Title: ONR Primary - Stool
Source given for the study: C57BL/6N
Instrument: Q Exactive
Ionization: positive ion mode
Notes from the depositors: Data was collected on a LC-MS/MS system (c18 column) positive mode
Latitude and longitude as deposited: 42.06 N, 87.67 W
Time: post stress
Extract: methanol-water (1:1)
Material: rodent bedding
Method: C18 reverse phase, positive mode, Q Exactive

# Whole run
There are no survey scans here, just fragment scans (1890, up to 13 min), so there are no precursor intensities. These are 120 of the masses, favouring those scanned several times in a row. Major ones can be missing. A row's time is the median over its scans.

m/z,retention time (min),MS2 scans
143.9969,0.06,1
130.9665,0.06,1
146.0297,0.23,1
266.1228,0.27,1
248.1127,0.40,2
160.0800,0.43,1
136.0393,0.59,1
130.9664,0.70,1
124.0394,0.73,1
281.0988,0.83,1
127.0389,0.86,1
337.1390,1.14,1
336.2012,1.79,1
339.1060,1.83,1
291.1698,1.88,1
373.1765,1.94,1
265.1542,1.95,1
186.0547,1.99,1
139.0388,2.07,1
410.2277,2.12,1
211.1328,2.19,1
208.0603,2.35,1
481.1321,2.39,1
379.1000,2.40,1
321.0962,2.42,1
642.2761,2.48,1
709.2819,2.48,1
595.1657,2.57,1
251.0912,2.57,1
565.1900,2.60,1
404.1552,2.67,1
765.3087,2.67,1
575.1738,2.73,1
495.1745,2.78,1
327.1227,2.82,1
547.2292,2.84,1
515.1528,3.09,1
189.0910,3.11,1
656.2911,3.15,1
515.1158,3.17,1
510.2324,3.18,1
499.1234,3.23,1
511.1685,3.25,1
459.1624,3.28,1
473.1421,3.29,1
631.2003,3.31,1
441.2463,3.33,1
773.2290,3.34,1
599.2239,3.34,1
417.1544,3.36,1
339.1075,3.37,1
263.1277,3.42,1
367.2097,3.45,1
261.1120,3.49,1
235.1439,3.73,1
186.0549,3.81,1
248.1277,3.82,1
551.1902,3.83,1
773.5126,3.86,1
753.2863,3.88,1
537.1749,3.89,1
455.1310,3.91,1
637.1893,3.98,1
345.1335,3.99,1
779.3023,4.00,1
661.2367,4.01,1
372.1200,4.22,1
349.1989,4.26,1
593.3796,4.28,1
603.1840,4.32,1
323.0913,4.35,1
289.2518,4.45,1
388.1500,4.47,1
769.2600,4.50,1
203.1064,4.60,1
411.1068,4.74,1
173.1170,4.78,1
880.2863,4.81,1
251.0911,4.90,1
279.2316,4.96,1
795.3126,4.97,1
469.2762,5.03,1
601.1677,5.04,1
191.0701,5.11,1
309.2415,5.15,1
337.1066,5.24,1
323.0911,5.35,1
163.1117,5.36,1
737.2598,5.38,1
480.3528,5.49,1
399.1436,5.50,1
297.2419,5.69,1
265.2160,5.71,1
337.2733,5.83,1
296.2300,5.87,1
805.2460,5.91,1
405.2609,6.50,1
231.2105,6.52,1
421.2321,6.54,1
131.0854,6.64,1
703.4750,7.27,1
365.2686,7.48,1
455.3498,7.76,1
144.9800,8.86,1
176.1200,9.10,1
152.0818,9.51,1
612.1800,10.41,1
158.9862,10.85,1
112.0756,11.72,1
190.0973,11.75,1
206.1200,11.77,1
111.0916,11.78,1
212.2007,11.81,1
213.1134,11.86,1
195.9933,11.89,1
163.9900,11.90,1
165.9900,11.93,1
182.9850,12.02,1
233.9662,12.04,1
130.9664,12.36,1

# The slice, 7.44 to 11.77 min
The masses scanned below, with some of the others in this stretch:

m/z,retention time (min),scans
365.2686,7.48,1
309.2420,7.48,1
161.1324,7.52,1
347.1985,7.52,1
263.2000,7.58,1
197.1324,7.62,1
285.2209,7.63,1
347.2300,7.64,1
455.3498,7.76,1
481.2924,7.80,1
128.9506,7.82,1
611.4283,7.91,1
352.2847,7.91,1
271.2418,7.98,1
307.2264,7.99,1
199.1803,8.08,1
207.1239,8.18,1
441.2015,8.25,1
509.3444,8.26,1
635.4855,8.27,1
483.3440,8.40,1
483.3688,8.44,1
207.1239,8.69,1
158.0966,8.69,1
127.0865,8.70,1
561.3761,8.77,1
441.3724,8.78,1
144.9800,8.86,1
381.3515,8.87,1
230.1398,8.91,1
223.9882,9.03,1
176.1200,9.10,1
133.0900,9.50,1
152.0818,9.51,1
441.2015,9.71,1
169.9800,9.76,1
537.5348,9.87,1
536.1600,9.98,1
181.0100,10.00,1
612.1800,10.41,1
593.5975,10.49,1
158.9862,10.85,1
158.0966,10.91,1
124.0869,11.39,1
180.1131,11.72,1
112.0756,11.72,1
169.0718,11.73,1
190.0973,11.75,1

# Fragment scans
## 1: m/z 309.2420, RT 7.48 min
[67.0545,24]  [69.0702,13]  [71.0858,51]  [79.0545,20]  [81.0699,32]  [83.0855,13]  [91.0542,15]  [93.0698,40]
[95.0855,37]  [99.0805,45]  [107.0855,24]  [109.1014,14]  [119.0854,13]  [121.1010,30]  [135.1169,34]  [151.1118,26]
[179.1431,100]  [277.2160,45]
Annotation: A weak lead: FA 18:3;O methyl ester, C19H32O3, [M+H]+.
Fragment ions:
  277.2160 C18H29O2+ (loss of CH4O)
  179.1431 C12H19O+
  151.1118 C10H15O+
  135.1169 C10H15+
  121.1010 C9H13+
  119.0854 C9H11+
  109.1014 C8H13+
  107.0855 C8H11+
  99.0805 C6H11O+
  95.0855 C7H11+
  93.0698 C7H9+
  91.0542 C7H7+
  83.0855 C6H11+
  81.0699 C6H9+
  79.0545 C6H7+
  71.0858 C5H11+
  69.0702 C5H9+
  67.0545 C5H7+

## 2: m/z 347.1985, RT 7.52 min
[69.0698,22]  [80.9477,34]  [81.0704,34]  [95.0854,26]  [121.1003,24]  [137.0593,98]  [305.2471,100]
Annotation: Elutes with scan 1, and the two masses fit one molecule, C19H32O3, as [M+H]+ there and [M+K]+ here. The ion is then C19H32KO3+.
Fragment ions:
  137.0593 C8H9O2+
  121.1003 C9H13+
  95.0854 C7H11+
  81.0704 C6H9+
  69.0698 C5H9+

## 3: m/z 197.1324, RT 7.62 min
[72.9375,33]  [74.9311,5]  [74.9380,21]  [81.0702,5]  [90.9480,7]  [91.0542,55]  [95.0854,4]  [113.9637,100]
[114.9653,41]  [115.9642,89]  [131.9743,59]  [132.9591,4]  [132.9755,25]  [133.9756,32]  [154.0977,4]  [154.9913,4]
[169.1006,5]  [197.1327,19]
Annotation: Low-mass fragments fit 169.1006 C13H13+, 91.0542 C7H7+. Possible markers: 91.0542 (benzyl or tropylium).

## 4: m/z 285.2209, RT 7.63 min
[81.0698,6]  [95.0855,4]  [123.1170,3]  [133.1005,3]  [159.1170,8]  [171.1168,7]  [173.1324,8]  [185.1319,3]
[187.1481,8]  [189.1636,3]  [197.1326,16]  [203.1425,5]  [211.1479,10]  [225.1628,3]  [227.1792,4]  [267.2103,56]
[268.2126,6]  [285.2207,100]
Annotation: A weak lead: FA 20:5, C20H30O2, [M+H-H2O]+.
Fragment ions:
  285.2207 C20H29O+ (precursor)
  267.2103 C20H27+ (loss of H2O)
  227.1792 C17H23+ (loss of C3H6O)
  225.1628 C17H21+ (loss of C3H8O)
  211.1479 C16H19+ (loss of C4H10O)
  203.1425 C14H19O+ (loss of C6H10)
  197.1326 C15H17+ (loss of C5H12O)
  189.1636 C14H21+ (loss of C6H8O)
  187.1481 C14H19+ (loss of C6H10O)
  185.1319 C14H17+
  173.1324 C13H17+
  171.1168 C13H15+
  159.1170 C12H15+
  133.1005 C10H13+
  123.1170 C9H15+
  95.0855 C7H11+
  81.0698 C6H9+

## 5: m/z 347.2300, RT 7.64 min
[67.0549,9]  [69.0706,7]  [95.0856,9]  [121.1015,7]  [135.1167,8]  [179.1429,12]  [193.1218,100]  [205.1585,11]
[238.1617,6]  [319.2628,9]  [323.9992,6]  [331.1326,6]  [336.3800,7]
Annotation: Low-mass fragments fit 135.1167 C10H15+, 121.1015 C9H13+, 95.0856 C7H11+.

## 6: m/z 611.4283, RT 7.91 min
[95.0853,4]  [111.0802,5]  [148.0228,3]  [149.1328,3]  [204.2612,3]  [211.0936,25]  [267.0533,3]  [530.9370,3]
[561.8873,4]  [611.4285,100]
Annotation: Low-mass fragments fit 149.1328 C11H17+, 111.0802 C7H11O+, 95.0853 C7H11+.

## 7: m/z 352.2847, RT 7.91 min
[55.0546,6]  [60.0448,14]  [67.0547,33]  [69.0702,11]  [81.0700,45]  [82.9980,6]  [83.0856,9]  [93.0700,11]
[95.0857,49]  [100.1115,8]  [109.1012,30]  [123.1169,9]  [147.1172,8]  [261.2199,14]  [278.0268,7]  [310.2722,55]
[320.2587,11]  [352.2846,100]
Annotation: Ion formula C21H38NO3+; adduct and structure open.
Fragment ions:
  352.2846 C21H38NO3+ (precursor)
  320.2587 C20H34NO2+ (loss of CH4O)
  147.1172 C11H15+
  123.1169 C9H15+
  109.1012 C8H13+
  100.1115 C6H14N+
  95.0857 C7H11+
  93.0700 C7H9+
  83.0856 C6H11+
  81.0700 C6H9+
  69.0702 C5H9+
  67.0547 C5H7+
  60.0448 C2H6NO+
  55.0546 C4H7+

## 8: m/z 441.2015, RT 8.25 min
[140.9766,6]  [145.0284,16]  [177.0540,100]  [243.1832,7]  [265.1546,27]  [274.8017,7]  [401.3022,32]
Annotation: Likely Diferuloyl putrescine, COc1cc(C=CC(=O)NCCCCNC(=O)C=Cc2ccc(O)c(OC)c2)ccc1O or a close isomer (C24H28N2O6, [M+H]+). Class: Cinnamic acids and derivatives.
Fragment ions:
  265.1546 C14H21N2O3+
  177.0540 C10H9O3+
  145.0284 C9H5O2+
Possible structures for C24H28N2O6 [M+H]+ (probability):
  Diferuloyl putrescine, COc1cc(C=CC(=O)NCCCCNC(=O)C=Cc2ccc(O)c(OC)c2)ccc1O: 27%
  COc1cc(C=CC(=O)N(CCCCN)C(=O)C=Cc2ccc(O)c(OC)c2)ccc1O: 5%
  something else: 68%

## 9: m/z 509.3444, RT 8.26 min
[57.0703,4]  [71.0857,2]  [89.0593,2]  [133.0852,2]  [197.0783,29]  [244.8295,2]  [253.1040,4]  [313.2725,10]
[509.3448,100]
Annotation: Ion C27H50NaO7+, likely [M+Na]+ of C27H50O7; structure open.
Fragment ions:
  509.3448 C27H50NaO7+ (precursor)
  253.1040 C11H18NaO5+
  197.0783 C8H14NaO4+
  71.0857 C5H11+
  57.0703 C4H9+

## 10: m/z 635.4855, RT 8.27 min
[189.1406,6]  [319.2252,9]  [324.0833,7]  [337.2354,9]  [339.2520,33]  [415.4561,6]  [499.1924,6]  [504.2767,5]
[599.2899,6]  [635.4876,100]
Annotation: Ion formula probably C36H68NaO7+.
Fragment ions:
  635.4876 C36H68NaO7+ (precursor)
  339.2520 C20H35O4+
  337.2354 C18H34NaO4+
  319.2252 C18H32NaO3+

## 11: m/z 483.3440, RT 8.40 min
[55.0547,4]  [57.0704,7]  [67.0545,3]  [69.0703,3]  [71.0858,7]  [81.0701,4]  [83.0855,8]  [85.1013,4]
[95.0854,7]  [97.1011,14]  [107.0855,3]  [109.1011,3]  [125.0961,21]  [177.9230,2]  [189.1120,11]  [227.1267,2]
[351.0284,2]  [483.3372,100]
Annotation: Low-mass fragments fit 125.0961 C8H13O+, 109.1011 C8H13+, 107.0855 C8H11+, 97.1011 C7H13+, 95.0854 C7H11+, 85.1013 C6H13+, 83.0855 C6H11+, 81.0701 C6H9+, 71.0858 C5H11+, 69.0703 C5H9+, 67.0545 C5H7+, 57.0704 C4H9+, 55.0547 C4H7+. Tentative formulas, best first: C24H52O7P+, score 0.40; C29H48NaO4+, score 0.37.

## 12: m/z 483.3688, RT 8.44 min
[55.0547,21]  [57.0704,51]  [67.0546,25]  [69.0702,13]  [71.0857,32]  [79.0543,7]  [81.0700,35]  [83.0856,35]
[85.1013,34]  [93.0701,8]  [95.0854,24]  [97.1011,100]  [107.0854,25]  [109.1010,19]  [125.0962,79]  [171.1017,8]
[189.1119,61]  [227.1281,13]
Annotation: Tentative formulas, best first: C28H51O6+, score 0.60. The first would be C28H50O6 as [M+H]+. Under C28H51O6+: peaks explained: 227.1281 C12H19O4+, 189.1119 C9H17O4+, 171.1017 C9H15O3+, 125.0962 C8H13O+, 109.1010 C8H13+, 107.0854 C8H11+, 97.1011 C7H13+, 95.0854 C7H11+, 93.0701 C7H9+, 85.1013 C6H13+, 83.0856 C6H11+, 81.0700 C6H9+, 79.0543 C6H7+, 71.0857 C5H11+, 69.0702 C5H9+, 67.0546 C5H7+, 57.0704 C4H9+, 55.0547 C4H7+.

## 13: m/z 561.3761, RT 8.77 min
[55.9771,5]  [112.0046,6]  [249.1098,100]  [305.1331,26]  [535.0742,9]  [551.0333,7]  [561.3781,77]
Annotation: Tentative formulas, best first: C31H54NaO7+, score 0.15.

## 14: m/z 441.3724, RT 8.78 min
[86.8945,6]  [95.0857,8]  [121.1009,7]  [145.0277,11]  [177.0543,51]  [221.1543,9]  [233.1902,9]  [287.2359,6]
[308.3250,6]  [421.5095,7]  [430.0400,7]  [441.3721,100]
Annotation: Ion formula probably C30H49O2+.

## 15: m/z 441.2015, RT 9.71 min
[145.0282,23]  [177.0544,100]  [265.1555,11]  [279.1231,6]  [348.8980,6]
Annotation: Likely Diferuloyl putrescine, COc1cc(C=CC(=O)NCCCCNC(=O)C=Cc2ccc(O)c(OC)c2)ccc1O or a close isomer (C24H28N2O6, [M+H]+). Class: Cinnamic acids and derivatives.
Fragment ions:
  279.1231 C15H19O5+
  265.1555 C14H21N2O3+
  177.0544 C10H9O3+
  145.0282 C9H5O2+
Possible structures for C24H28N2O6 [M+H]+ (probability):
  Diferuloyl putrescine, COc1cc(C=CC(=O)NCCCCNC(=O)C=Cc2ccc(O)c(OC)c2)ccc1O: 28%
  COc1cc(C=CC(=O)N(CCCCN)C(=O)C=Cc2ccc(O)c(OC)c2)ccc1O: 5%
  something else: 67%

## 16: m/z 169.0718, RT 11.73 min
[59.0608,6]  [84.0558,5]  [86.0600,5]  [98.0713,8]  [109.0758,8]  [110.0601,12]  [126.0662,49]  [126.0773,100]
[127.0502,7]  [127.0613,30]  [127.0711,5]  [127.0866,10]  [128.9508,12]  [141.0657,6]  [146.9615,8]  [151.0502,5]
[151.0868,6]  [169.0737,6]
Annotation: Ion C6H9N4O2+, likely [M+H]+ of C6H8N4O2; structure open.

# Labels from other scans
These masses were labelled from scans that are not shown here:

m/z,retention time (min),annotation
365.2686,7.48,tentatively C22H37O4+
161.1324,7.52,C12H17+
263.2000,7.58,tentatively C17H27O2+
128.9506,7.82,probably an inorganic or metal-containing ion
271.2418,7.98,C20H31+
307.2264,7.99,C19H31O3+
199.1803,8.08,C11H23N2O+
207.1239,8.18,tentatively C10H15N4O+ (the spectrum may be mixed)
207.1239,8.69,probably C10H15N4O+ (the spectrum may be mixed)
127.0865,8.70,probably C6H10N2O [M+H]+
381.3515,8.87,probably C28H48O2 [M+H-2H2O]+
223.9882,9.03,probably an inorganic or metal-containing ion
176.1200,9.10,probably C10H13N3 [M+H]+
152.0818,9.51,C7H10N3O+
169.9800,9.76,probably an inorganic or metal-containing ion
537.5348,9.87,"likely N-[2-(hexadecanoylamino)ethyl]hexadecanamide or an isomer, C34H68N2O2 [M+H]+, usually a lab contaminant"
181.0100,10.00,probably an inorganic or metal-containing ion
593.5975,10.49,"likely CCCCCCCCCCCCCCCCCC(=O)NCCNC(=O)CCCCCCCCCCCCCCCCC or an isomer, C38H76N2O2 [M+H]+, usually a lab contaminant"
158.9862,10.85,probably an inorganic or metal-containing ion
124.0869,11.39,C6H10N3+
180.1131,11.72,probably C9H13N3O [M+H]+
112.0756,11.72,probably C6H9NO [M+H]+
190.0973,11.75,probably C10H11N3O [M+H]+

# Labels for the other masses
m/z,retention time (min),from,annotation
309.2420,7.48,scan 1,"tentatively FA 18:3;O methyl ester, C19H32O3 [M+H]+"
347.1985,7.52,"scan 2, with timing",probably [M+K]+ of the molecule that gives 309.2420 (tentatively FA 18:3;O methyl ester)
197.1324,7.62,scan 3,unassigned
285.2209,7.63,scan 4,"tentatively FA 20:5, C20H30O2 [M+H-H2O]+"
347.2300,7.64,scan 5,unassigned
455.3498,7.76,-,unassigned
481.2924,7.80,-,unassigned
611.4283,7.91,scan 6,unassigned
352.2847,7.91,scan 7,C21H38NO3+
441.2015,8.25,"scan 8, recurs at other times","likely Diferuloyl putrescine or an isomer, C24H28N2O6 [M+H]+ (perhaps background, or a peak's tail)"
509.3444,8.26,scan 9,probably C27H50O7 [M+Na]+
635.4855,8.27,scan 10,tentatively C36H68NaO7+
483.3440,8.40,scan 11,unassigned
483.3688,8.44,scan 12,unassigned
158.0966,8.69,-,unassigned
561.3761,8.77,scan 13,unassigned
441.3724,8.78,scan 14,tentatively C30H49O2+
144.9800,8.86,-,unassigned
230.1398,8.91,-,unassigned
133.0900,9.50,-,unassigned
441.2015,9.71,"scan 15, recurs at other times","likely Diferuloyl putrescine or an isomer, C24H28N2O6 [M+H]+ (perhaps background, or a peak's tail)"
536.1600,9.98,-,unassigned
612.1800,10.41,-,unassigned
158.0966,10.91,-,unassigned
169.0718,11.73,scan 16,probably C6H8N4O2 [M+H]+

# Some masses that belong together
- At 7.48 min, 2 masses probably come from one molecule, tentatively FA 18:3;O methyl ester (C19H32O3): 309.2420 [M+H]+ and 347.1985 [M+K]+.